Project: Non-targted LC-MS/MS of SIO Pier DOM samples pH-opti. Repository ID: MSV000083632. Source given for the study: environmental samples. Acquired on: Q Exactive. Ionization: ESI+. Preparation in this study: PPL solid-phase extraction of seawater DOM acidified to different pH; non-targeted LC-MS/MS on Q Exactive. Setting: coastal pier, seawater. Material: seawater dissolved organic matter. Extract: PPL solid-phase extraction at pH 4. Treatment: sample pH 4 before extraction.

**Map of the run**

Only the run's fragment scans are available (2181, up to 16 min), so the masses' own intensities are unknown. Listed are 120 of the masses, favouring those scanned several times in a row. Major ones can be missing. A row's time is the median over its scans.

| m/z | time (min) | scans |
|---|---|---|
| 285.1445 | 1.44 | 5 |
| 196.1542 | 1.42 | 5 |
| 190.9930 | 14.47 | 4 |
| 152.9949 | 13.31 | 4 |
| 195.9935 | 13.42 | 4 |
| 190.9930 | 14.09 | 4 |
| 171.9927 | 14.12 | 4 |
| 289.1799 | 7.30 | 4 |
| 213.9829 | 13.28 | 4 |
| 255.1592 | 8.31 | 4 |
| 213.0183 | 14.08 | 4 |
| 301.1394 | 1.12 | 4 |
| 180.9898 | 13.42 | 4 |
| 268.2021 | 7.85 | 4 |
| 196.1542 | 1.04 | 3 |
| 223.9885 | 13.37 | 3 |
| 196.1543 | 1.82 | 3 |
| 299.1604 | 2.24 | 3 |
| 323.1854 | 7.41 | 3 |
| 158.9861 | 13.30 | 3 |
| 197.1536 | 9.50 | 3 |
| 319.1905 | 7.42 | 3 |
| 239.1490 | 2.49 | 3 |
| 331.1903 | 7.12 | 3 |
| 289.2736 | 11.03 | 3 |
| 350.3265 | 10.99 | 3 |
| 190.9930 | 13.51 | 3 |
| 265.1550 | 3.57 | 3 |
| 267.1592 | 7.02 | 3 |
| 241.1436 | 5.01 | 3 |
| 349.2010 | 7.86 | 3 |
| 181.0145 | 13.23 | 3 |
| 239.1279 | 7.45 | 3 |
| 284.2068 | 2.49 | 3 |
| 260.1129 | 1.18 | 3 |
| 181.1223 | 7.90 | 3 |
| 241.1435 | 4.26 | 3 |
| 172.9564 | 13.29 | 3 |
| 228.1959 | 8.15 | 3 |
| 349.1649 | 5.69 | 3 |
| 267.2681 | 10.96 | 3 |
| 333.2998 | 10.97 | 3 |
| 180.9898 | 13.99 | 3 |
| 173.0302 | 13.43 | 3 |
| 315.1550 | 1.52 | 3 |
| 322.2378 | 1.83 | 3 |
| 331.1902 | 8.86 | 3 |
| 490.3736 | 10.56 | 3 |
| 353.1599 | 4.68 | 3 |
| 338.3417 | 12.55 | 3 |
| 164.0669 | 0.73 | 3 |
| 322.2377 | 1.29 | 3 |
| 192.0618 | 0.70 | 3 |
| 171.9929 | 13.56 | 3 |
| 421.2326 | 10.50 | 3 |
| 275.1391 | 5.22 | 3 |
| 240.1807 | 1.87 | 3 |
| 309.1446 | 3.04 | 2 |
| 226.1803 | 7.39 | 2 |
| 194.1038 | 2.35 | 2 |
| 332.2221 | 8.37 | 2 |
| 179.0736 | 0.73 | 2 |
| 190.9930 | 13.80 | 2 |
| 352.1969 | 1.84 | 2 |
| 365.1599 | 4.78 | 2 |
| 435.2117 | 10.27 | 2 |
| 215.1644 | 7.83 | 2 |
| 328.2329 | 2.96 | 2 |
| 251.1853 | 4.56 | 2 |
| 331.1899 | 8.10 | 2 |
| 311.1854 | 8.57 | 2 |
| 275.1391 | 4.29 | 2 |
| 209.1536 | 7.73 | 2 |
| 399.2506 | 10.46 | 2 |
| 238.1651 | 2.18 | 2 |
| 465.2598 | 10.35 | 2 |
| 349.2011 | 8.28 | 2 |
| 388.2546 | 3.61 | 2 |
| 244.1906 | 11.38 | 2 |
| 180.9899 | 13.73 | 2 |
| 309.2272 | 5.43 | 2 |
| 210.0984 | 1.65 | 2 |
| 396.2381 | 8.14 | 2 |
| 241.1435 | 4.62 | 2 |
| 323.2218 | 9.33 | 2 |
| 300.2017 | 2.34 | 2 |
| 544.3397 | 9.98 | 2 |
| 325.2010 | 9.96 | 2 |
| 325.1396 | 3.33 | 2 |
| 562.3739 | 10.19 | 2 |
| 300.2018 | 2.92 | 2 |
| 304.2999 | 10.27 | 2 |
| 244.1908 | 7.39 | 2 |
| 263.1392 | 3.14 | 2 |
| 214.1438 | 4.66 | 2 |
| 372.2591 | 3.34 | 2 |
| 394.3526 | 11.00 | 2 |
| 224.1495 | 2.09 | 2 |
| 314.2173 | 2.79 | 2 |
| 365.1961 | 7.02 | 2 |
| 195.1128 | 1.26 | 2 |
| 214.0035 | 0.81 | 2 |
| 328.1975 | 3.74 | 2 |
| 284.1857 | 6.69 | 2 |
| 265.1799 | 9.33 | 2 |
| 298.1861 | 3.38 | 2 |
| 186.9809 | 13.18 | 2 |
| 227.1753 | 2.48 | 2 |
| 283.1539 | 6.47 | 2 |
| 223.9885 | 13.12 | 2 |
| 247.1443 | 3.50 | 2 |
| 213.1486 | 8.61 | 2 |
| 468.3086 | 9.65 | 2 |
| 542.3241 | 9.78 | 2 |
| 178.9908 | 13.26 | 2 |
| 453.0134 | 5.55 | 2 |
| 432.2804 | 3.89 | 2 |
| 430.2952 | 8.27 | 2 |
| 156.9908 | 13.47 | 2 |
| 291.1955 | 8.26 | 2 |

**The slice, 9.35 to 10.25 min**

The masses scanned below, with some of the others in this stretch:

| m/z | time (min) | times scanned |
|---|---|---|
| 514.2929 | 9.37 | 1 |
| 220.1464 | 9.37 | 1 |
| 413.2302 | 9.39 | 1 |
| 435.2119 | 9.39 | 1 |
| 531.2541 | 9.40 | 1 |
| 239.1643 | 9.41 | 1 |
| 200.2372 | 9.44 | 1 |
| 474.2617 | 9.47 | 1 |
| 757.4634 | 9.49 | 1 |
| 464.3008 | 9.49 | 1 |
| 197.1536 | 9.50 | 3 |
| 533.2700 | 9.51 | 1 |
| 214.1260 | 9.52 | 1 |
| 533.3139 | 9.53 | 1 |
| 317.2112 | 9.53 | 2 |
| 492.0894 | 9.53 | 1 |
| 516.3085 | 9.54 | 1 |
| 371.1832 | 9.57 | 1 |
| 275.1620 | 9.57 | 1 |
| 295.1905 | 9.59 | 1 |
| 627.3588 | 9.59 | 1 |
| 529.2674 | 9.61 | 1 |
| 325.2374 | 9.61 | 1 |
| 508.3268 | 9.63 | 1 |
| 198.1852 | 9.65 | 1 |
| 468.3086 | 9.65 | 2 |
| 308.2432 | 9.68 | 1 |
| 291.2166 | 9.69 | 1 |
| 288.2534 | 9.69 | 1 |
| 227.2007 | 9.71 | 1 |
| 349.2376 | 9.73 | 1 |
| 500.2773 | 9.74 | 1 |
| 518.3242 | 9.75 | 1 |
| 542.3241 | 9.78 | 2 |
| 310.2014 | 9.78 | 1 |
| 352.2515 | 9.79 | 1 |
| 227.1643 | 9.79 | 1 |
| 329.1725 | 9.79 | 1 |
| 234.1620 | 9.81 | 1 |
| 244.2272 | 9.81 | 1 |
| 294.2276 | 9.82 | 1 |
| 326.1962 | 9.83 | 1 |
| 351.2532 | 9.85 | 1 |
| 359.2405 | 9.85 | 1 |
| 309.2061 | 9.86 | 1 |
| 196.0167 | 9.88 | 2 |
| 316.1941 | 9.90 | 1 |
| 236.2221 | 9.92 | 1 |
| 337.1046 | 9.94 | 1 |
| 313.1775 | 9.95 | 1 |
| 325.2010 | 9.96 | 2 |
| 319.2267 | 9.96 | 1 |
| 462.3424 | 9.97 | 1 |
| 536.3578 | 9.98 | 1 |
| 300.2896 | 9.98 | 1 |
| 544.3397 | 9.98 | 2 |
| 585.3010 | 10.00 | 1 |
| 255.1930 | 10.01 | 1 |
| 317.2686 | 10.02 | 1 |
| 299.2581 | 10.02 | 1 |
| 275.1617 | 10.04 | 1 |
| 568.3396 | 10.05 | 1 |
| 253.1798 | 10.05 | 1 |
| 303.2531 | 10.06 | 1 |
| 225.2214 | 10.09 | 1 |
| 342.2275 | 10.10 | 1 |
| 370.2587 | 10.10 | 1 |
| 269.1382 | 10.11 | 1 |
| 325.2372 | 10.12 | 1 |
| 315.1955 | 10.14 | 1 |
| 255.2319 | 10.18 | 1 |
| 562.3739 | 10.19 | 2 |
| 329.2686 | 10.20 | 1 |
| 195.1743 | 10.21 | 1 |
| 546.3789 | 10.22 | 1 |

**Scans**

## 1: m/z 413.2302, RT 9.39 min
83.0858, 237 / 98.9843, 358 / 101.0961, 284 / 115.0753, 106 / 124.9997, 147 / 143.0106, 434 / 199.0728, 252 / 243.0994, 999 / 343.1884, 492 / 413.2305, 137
C18H38O8P+; most likely C18H37O8P as [M+H]+. No structure assigned. Likely class: Organic phosphoric acids and derivatives.
Assigned peaks: 83.0858 C6H11+; 98.9843 H4O4P+; 101.0961 C6H13O+; 115.0753 C6H11O2+; 124.9997 C2H6O4P+; 143.0106 C2H8O5P+; 199.0728 C6H16O5P+; 243.0994 C8H20O6P+; 343.1884 C14H32O7P+ (C4H6O lost); 413.2305 C18H38O8P+ (precursor)

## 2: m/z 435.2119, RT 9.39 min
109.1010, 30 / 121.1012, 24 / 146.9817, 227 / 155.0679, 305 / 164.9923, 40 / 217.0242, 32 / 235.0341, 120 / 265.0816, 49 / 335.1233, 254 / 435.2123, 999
Comes out with scan 1, and the two masses fit one molecule, C18H37O8P, as [M+H]+ there and [M+Na]+ here. [M+Na]+ of C18H37O8P; a weak lead is bis(2-butoxyethyl) 2-(4-oxobutoxy)ethyl phosphate, CCCCOCCOP(=O)(OCCOCCCC)OCCOCCCC=O or something close to it. Likely class: Organic phosphoric acids and derivatives.
Ranked candidates for C18H37O8P [M+Na]+: bis(2-butoxyethyl) 2-(4-oxobutoxy)ethyl phosphate, CCCCOCCOP(=O)(OCCOCCCC)OCCOCCCC=O 0.43; other 0.57
Assigned peaks: 109.1010 C8H13+; 121.1012 C9H13+; 146.9817 C2H5NaO4P+; 155.0679 C6H12NaO3+; 164.9923 C2H7NaO5P+; 217.0242 C6H11NaO5P+; 235.0341 C6H13NaO6P+; 265.0816 C8H19NaO6P+; 335.1233 C12H25NaO7P+; 435.2123 C18H37NaO8P+ (precursor)

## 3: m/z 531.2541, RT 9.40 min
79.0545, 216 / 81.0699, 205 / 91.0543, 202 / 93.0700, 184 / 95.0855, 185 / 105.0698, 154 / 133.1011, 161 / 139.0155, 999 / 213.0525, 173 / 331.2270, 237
Fragments with one fitting formula: 133.1011 C10H13+, 105.0698 C8H9+, 95.0855 C7H11+, 93.0700 C7H9+, 91.0543 C7H7+, 81.0699 C6H9+, 79.0545 C6H7+. Possible markers: 91.0543 (benzyl or tropylium).

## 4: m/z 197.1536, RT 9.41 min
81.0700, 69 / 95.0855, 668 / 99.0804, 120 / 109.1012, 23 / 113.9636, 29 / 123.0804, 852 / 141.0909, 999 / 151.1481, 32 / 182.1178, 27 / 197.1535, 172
The ion is C12H21O2+.
Assigned peaks: 81.0700 C6H9+; 95.0855 C7H11+; 99.0804 C6H11O+ (C6H10O lost); 123.0804 C8H11O+ (C4H10O lost); 141.0909 C8H13O2+ (C4H8 lost); 197.1535 C12H21O2+ (precursor)

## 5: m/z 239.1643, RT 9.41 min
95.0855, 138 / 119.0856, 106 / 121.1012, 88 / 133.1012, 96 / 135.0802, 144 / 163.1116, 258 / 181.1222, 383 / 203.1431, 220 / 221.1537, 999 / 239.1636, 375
C14H23O3+; most likely C14H22O3 as [M+H]+. No structure assigned.
Assigned peaks: 95.0855 C7H11+; 119.0856 C9H11+; 121.1012 C9H13+; 133.1012 C10H13+; 135.0802 C9H11O+; 163.1116 C11H15O+ (C3H8O2 lost); 181.1222 C11H17O2+ (C3H6O lost); 203.1431 C14H19O+ (2 H2O lost); 221.1537 C14H21O2+ (H2O lost); 239.1636 C14H23O3+ (precursor)

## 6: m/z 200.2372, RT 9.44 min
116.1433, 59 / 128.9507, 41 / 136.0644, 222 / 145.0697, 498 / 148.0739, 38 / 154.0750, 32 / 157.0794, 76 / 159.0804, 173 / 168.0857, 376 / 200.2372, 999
Ion formula probably C13H30N+. Some main peaks are unassigned, so the spectrum may be mixed.

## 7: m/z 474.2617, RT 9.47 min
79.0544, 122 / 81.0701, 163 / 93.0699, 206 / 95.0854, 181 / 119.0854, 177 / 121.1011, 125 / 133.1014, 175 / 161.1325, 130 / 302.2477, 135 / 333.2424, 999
Fragments are those of a lysophosphatidylethanolamine. Mass fits LPE 18:4, C23H40NO7P, as [M+H]+. The chain is known only by its carbons and double bonds.
Assigned peaks: 79.0544 C6H7+; 81.0701 C6H9+; 93.0699 C7H9+; 95.0854 C7H11+; 119.0854 C9H11+; 121.1011 C9H13+; 133.1014 C10H13+; 161.1325 C12H17+; 302.2477 C20H32NO+; 333.2424 C21H33O3+

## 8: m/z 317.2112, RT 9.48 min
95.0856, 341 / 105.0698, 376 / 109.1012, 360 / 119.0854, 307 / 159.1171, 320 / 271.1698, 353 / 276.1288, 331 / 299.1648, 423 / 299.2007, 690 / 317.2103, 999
The ion is C20H29O3+.
Assigned peaks: 95.0856 C7H11+; 105.0698 C8H9+; 109.1012 C8H13+; 119.0854 C9H11+; 159.1171 C12H15+; 271.1698 C18H23O2+ (C2H6O lost); 299.2007 C20H27O2+ (H2O lost); 317.2103 C20H29O3+ (precursor)

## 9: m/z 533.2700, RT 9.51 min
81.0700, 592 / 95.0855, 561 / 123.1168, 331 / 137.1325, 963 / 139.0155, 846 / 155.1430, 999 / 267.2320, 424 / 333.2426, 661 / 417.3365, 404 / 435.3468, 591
Formula candidates: C26H46O7PS+ 0.41. Fragments with one fitting formula: 155.1430 C10H19O+, 137.1325 C10H17+, 123.1168 C9H15+, 95.0855 C7H11+, 81.0700 C6H9+.

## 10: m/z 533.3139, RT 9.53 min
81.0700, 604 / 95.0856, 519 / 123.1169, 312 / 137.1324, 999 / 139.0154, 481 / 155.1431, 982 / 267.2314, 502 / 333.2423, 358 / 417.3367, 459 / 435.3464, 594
Formula candidates: C29H46N2O5P+ 0.52. Assuming C29H46N2O5P+: assigned ions: 267.2314 C17H31O2+, 155.1431 C10H19O+, 139.0154 C3H8O4P+, 137.1324 C10H17+, 123.1169 C9H15+, 95.0856 C7H11+, 81.0700 C6H9+.

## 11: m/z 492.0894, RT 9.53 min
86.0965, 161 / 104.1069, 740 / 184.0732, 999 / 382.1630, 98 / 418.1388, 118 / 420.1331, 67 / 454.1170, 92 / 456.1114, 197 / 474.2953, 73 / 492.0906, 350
Losses from the precursor: HCl to 456.1114. Fragments with one fitting formula: 104.1069 C5H14NO+, 86.0965 C5H12N+. Possible markers: 104.1069 (choline).

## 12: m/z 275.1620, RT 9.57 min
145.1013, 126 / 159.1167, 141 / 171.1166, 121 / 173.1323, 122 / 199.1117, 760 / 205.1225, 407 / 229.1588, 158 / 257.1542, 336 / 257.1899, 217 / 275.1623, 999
Fragments with one fitting formula: 173.1323 C13H17+, 171.1166 C13H15+.

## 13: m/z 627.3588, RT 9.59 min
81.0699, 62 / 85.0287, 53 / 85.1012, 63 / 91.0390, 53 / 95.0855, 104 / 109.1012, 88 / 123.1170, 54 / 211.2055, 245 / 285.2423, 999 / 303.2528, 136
Ion formula probably C29H55O14+.
Assigned peaks: 81.0699 C6H9+; 85.0287 C4H5O2+; 85.1012 C6H13+; 91.0390 C3H7O3+; 95.0855 C7H11+; 109.1012 C8H13+; 123.1170 C9H15+; 211.2055 C14H27O+; 285.2423 C17H33O3+; 303.2528 C17H35O4+

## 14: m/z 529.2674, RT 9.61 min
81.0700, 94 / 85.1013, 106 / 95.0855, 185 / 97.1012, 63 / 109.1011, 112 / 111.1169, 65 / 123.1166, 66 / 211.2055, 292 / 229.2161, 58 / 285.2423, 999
Likely the lipid SQMG 14:0 (C23H44O11S, [M+H]+).
Assigned peaks: 81.0700 C6H9+; 85.1013 C6H13+; 95.0855 C7H11+; 97.1012 C7H13+; 109.1011 C8H13+; 111.1169 C8H15+; 123.1166 C9H15+; 211.2055 C14H27O+; 229.2161 C14H29O2+; 285.2423 C17H33O3+

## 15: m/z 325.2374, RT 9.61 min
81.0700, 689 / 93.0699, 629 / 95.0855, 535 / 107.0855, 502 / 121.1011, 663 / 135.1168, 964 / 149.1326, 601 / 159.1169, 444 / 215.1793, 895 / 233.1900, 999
Likely the lipid MG 16:3 (C19H32O4, [M+H]+).
Assigned peaks: 81.0700 C6H9+; 93.0699 C7H9+; 95.0855 C7H11+; 107.0855 C8H11+; 121.1011 C9H13+; 135.1168 C10H15+; 149.1326 C11H17+; 159.1169 C12H15+; 215.1793 C16H23+; 233.1900 C16H25O+ (C3H8O3 lost)

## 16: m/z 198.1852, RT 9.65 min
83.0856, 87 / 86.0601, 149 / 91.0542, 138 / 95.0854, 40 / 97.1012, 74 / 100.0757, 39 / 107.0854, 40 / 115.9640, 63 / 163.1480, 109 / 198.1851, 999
C12H24NO+; most likely C12H23NO as [M+H]+. No structure assigned.
Assigned peaks: 83.0856 C6H11+; 86.0601 C4H8NO+; 91.0542 C7H7+; 95.0854 C7H11+; 97.1012 C7H13+; 100.0757 C5H10NO+ (C7H14 lost); 107.0854 C8H11+; 163.1480 C12H19+ (H2O + NH3 lost); 198.1851 C12H24NO+ (precursor)

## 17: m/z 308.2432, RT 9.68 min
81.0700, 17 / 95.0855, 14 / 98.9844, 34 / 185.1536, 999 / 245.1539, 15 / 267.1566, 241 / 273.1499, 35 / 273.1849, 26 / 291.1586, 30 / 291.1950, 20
The ion is C15H34NO5+. This ion alone may not settle the call. Some main peaks are unassigned, so the spectrum may be mixed.

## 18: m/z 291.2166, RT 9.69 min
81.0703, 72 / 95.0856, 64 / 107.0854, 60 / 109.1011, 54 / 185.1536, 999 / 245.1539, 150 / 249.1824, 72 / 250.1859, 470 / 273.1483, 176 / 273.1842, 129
[M+H]+ of C15H30O5; a weak lead is 2-[2-(2-hydroxyethoxy)ethoxy]ethyl nonanoate, CCCCCCCCC(=O)OCCOCCOCCO or something close to it. Likely class: Fatty Acyls.
Ranked candidates for C15H30O5 [M+H]+: 2-[2-(2-hydroxyethoxy)ethoxy]ethyl nonanoate, CCCCCCCCC(=O)OCCOCCOCCO 0.42; other 0.58
Assigned peaks: 81.0703 C6H9+; 95.0856 C7H11+; 107.0854 C8H11+; 109.1011 C8H13+; 185.1536 C11H21O2+

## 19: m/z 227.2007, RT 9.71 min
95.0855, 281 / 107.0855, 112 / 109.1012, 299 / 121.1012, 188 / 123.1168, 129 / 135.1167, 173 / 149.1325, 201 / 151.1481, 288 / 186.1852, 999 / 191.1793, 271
C14H27O2+; most likely C14H26O2 as [M+H]+. No structure assigned.
Assigned peaks: 95.0855 C7H11+; 107.0855 C8H11+; 109.1012 C8H13+; 121.1012 C9H13+; 123.1168 C9H15+; 149.1325 C11H17+; 151.1481 C11H19+ (C3H8O2 lost); 191.1793 C14H23+ (2 H2O lost)

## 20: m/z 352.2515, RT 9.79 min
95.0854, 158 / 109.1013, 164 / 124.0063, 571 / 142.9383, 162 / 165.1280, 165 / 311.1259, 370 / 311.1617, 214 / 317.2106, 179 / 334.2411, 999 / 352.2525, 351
Ion formula probably C17H38NO4S+. This spectrum alone may not be enough to confirm it.
Assigned peaks: 95.0854 C7H11+; 109.1013 C8H13+; 124.0063 C2H6NO3S+; 165.1280 C11H17O+; 334.2411 C17H36NO3S+ (H2O lost); 352.2525 C17H38NO4S+ (precursor)

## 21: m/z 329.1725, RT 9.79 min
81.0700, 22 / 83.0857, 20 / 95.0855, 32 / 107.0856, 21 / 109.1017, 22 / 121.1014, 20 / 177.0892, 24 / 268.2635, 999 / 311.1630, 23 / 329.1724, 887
C18H26NaO4+; most likely C18H26O4 as [M+Na]+. No structure assigned.

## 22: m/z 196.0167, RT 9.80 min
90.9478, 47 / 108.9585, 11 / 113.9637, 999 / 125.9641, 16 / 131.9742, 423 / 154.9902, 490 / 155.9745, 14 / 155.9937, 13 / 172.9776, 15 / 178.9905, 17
Likely inorganic or metal-containing ion.

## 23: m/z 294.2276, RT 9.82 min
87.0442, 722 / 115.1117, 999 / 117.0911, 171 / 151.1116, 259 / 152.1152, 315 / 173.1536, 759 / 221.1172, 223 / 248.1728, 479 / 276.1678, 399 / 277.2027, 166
C14H32NO5+; most likely C14H28O5 as [M+NH4]+. No structure assigned.
Assigned peaks: 87.0442 C4H7O2+; 115.1117 C7H15O+; 117.0911 C6H13O2+; 151.1116 C10H15O+; 173.1536 C10H21O2+

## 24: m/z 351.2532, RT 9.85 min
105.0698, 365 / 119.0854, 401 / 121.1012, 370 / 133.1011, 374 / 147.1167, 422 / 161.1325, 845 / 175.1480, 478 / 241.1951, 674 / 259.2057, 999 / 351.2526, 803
Likely the lipid MG 18:4 (C21H34O4, [M+H]+).
Assigned peaks: 105.0698 C8H9+; 119.0854 C9H11+; 121.1012 C9H13+; 133.1011 C10H13+; 147.1167 C11H15+; 161.1325 C12H17+; 175.1480 C13H19+; 241.1951 C18H25+; 259.2057 C18H27O+ (C3H8O3 lost); 351.2526 C21H35O4+ (precursor)

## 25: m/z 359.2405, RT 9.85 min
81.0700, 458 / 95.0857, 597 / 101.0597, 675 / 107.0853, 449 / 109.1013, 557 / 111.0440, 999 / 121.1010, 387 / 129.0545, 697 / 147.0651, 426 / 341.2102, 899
Fragments with one fitting formula: 147.0651 C6H11O4+, 129.0545 C6H9O3+, 121.1010 C9H13+, 111.0440 C6H7O2+, 109.1013 C8H13+, 107.0853 C8H11+, 101.0597 C5H9O2+, 95.0857 C7H11+, 81.0700 C6H9+.

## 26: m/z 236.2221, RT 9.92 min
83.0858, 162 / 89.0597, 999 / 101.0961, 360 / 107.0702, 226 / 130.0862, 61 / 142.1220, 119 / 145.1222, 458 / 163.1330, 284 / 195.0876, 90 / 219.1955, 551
Likely 1-[2-(2-butoxyethoxy)ethoxy]butane, CCCCOCCOCCOCCCC (C12H26O3, [M+NH4]+). Likely class: Organooxygen compounds.
Ranked candidates for C12H26O3 [M+NH4]+: 1-[2-(2-butoxyethoxy)ethoxy]butane, CCCCOCCOCCOCCCC 0.80; other 0.20
Assigned peaks: 83.0858 C6H11+; 101.0961 C6H13O+ (*CCOCCCC); 107.0702 C4H11O3+; 163.1330 C8H19O3+ (*OCCOCCOCCCC); 219.1955 C12H27O3+ (NH3 lost)

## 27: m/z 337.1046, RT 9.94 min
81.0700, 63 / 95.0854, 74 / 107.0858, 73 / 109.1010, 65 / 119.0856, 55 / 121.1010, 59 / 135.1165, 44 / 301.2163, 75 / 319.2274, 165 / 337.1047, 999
Ion formula probably C18H18NaO5+.
Assigned peaks: 81.0700 C6H9+; 95.0854 C7H11+; 107.0858 C8H11+; 109.1010 C8H13+; 119.0856 C9H11+; 121.1010 C9H13+; 135.1165 C10H15+; 337.1047 C18H18NaO5+ (precursor)

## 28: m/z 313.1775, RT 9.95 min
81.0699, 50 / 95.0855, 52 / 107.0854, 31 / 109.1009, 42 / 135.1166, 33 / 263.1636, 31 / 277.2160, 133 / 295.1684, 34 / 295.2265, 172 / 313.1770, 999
The ion is C18H26NaO3+. This ion alone may not settle the call.
Assigned peaks: 81.0699 C6H9+; 95.0855 C7H11+; 107.0854 C8H11+; 109.1009 C8H13+; 135.1166 C10H15+; 263.1636 C16H23O3+ (C2H3Na lost); 313.1770 C18H26NaO3+ (precursor)

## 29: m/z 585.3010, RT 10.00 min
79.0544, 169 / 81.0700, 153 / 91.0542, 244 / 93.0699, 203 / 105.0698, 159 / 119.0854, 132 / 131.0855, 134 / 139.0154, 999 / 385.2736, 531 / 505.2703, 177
Fragments with one fitting formula: 131.0855 C10H11+, 119.0854 C9H11+, 105.0698 C8H9+, 93.0699 C7H9+, 91.0542 C7H7+, 81.0700 C6H9+, 79.0544 C6H7+. Possible markers: 91.0542 (benzyl or tropylium).

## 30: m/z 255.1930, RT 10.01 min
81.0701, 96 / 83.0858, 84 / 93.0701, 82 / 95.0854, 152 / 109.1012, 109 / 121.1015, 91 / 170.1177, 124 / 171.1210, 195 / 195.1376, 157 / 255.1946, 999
No annotation.

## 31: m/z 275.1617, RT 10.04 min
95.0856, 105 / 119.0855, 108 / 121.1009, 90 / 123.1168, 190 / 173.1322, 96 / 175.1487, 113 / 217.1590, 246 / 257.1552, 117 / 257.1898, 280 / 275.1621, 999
C15H24NaO3+; most likely C15H24O3 as [M+Na]+. No structure assigned. This ion alone may not settle the call.
Assigned peaks: 95.0856 C7H11+; 119.0855 C9H11+; 121.1009 C9H13+; 123.1168 C9H15+; 173.1322 C13H17+; 175.1487 C13H19+; 217.1590 C15H21O+; 275.1621 C15H24NaO3+ (precursor)

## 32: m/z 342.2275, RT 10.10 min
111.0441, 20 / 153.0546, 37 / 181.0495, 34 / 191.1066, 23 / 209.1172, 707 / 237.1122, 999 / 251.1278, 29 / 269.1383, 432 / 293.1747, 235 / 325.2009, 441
C18H32NO5+; most likely C18H28O5 as [M+NH4]+. No structure assigned.
Assigned peaks: 209.1172 C12H17O3+; 269.1383 C14H21O5+ (C4H11N lost); 293.1747 C17H25O4+; 325.2009 C18H29O5+ (NH3 lost)

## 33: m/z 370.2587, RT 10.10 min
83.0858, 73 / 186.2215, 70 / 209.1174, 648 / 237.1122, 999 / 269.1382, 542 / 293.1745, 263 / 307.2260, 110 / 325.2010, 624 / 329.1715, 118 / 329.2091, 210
Ion formula probably C20H36NO5+.
Assigned peaks: 83.0858 C6H11+; 186.2215 C12H28N+; 209.1174 C12H17O3+; 269.1382 C14H21O5+; 293.1745 C17H25O4+; 307.2260 C19H31O3+ (CH5NO2 lost); 325.2010 C18H29O5+ (C2H7N lost)

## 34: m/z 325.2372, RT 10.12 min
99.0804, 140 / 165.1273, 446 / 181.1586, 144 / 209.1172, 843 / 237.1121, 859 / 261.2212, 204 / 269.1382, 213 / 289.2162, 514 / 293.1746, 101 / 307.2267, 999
C19H33O4+; most likely C19H32O4 as [M+H]+. No structure assigned.
Assigned peaks: 99.0804 C6H11O+; 165.1273 C11H17O+; 181.1586 C12H21O+; 209.1172 C12H17O3+; 261.2212 C18H29O+ (CH2O2 + H2O lost); 289.2162 C19H29O2+ (2 H2O lost); 307.2267 C19H31O3+ (H2O lost)

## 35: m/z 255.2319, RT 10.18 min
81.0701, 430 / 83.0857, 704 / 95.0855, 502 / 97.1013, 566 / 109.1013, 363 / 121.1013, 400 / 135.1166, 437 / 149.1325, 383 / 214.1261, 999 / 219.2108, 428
The ion is C16H31O2+. Likely class: Fatty Acyls.
Assigned peaks: 81.0701 C6H9+; 83.0857 C6H11+; 95.0855 C7H11+; 97.1013 C7H13+; 109.1013 C8H13+; 121.1013 C9H13+; 135.1166 C10H15+; 219.2108 C16H27+ (2 H2O lost)

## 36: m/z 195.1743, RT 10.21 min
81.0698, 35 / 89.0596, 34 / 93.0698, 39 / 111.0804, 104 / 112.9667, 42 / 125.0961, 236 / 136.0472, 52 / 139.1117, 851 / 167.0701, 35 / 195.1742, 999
C13H23O+; most likely C13H22O as [M+H]+. No structure assigned.
Assigned peaks: 81.0698 C6H9+; 93.0698 C7H9+; 111.0804 C7H11O+ (C6H12 lost); 125.0961 C8H13O+ (C5H10 lost); 139.1117 C9H15O+ (C4H8 lost); 195.1742 C13H23O+ (precursor)

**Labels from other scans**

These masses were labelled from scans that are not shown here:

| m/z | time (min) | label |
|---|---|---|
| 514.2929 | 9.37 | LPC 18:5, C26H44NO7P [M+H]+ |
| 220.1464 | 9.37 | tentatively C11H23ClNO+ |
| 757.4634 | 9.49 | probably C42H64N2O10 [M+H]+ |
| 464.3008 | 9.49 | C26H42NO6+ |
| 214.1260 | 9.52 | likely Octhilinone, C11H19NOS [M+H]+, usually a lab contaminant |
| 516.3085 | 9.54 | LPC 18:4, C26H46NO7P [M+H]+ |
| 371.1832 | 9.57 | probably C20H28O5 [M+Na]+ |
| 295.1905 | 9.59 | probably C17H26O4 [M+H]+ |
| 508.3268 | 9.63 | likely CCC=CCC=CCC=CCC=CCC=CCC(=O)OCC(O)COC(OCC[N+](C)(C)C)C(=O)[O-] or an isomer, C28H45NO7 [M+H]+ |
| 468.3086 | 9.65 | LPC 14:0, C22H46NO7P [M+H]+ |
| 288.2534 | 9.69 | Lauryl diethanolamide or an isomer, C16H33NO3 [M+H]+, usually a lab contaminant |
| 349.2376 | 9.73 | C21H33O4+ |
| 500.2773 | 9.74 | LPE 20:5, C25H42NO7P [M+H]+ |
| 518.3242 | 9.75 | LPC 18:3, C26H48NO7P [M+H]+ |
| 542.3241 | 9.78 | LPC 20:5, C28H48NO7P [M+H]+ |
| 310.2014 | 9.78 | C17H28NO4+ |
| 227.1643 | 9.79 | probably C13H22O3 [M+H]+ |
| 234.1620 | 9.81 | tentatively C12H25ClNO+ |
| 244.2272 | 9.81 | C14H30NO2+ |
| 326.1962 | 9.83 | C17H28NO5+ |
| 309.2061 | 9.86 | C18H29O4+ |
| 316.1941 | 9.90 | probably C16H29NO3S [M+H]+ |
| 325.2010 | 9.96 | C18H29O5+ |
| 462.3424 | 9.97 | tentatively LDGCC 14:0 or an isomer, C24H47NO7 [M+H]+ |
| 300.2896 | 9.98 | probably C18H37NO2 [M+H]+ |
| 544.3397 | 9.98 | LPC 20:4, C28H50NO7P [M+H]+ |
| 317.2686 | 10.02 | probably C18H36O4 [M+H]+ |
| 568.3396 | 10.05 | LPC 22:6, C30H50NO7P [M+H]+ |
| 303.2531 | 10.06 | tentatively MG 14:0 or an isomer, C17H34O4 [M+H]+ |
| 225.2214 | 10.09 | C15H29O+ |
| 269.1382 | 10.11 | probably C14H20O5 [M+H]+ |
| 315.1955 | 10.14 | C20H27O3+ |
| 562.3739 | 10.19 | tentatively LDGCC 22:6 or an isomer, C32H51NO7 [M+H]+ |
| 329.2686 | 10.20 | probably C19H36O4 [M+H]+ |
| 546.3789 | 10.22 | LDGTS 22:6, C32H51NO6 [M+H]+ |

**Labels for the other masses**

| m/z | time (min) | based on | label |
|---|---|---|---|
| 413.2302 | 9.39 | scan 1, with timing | probably [M+H]+ of the molecule that gives 435.2119 (C18H37O8P), usually a lab contaminant |
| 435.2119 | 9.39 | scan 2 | tentatively bis(2-butoxyethyl) 2-(4-oxobutoxy)ethyl phosphate or an isomer, C18H37O8P [M+Na]+, usually a lab contaminant |
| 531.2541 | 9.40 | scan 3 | unknown |
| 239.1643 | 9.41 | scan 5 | probably C14H22O3 [M+H]+ |
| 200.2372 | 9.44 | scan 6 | tentatively C13H30N+ (the spectrum may be mixed) |
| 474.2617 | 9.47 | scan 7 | LPE 18:4, C23H40NO7P [M+H]+ |
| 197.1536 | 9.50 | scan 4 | C12H21O2+ |
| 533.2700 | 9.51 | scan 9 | unknown |
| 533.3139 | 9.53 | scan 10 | unknown |
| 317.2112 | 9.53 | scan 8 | C20H29O3+ |
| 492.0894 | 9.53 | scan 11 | unknown |
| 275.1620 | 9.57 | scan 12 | unknown |
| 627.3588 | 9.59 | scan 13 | tentatively C29H55O14+ |
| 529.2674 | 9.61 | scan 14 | likely SQMG 14:0, C23H44O11S [M+H]+ |
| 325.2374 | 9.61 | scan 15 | likely MG 16:3, C19H32O4 [M+H]+ |
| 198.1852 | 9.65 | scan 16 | probably C12H23NO [M+H]+ |
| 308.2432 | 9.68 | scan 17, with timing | probably [M+NH4]+ of the molecule that gives 291.2166 (tentatively 2-[2-(2-hydroxyethoxy)ethoxy]ethyl nonanoate or an isomer), usually a lab contaminant |
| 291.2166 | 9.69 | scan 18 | tentatively 2-[2-(2-hydroxyethoxy)ethoxy]ethyl nonanoate or an isomer, C15H30O5 [M+H]+, usually a lab contaminant |
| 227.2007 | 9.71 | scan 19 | probably C14H26O2 [M+H]+ |
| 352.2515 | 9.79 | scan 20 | tentatively C17H38NO4S+ |
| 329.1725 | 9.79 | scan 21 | probably C18H26O4 [M+Na]+ |
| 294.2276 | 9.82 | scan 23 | probably C14H28O5 [M+NH4]+ |
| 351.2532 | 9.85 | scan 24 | likely MG 18:4, C21H34O4 [M+H]+ |
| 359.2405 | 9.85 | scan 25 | unknown |
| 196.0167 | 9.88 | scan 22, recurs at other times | probably an inorganic or metal-containing ion (perhaps background, or a peak's tail) |
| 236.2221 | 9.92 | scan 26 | likely 1-[2-(2-butoxyethoxy)ethoxy]butane, C12H26O3 [M+NH4]+, usually a lab contaminant |
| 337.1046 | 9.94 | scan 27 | tentatively C18H18NaO5+ |
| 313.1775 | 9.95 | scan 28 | probably C18H26NaO3+ |
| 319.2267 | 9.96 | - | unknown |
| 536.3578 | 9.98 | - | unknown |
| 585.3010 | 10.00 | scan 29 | unknown |
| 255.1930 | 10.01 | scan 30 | unknown |
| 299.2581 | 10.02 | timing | probably [M+H-H2O]+ of the molecule that gives 317.2686 (C18H36O4) |
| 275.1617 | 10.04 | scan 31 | probably C15H24O3 [M+Na]+ |
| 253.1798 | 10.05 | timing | probably [M+H]+ of the molecule that gives 275.1617 (C15H24O3) |
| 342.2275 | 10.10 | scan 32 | probably C18H28O5 [M+NH4]+ |
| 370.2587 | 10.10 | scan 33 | tentatively C20H36NO5+ |
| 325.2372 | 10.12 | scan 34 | probably C19H32O4 [M+H]+ |
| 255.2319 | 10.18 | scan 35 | C16H31O2+ |
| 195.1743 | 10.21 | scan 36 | probably C13H22O [M+H]+ |

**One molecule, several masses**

- At 9.39 min, 2 masses probably come from one molecule, tentatively bis(2-butoxyethyl) 2-(4-oxobutoxy)ethyl phosphate or an isomer (C18H37O8P), usually a lab contaminant: 435.2119 [M+Na]+ and 413.2302 [M+H]+.
- At 9.69 min, 2 masses probably come from one molecule, tentatively 2-[2-(2-hydroxyethoxy)ethoxy]ethyl nonanoate or an isomer (C15H30O5), usually a lab contaminant: 291.2166 [M+H]+ and 308.2432 [M+NH4]+.
- At 10.02 min, 2 masses probably come from one molecule, C18H36O4: 317.2686 [M+H]+ and 299.2581 [M+H-H2O]+.
- At 10.04 min, 2 masses probably come from one molecule, C15H24O3: 275.1617 [M+Na]+ and 253.1798 [M+H]+.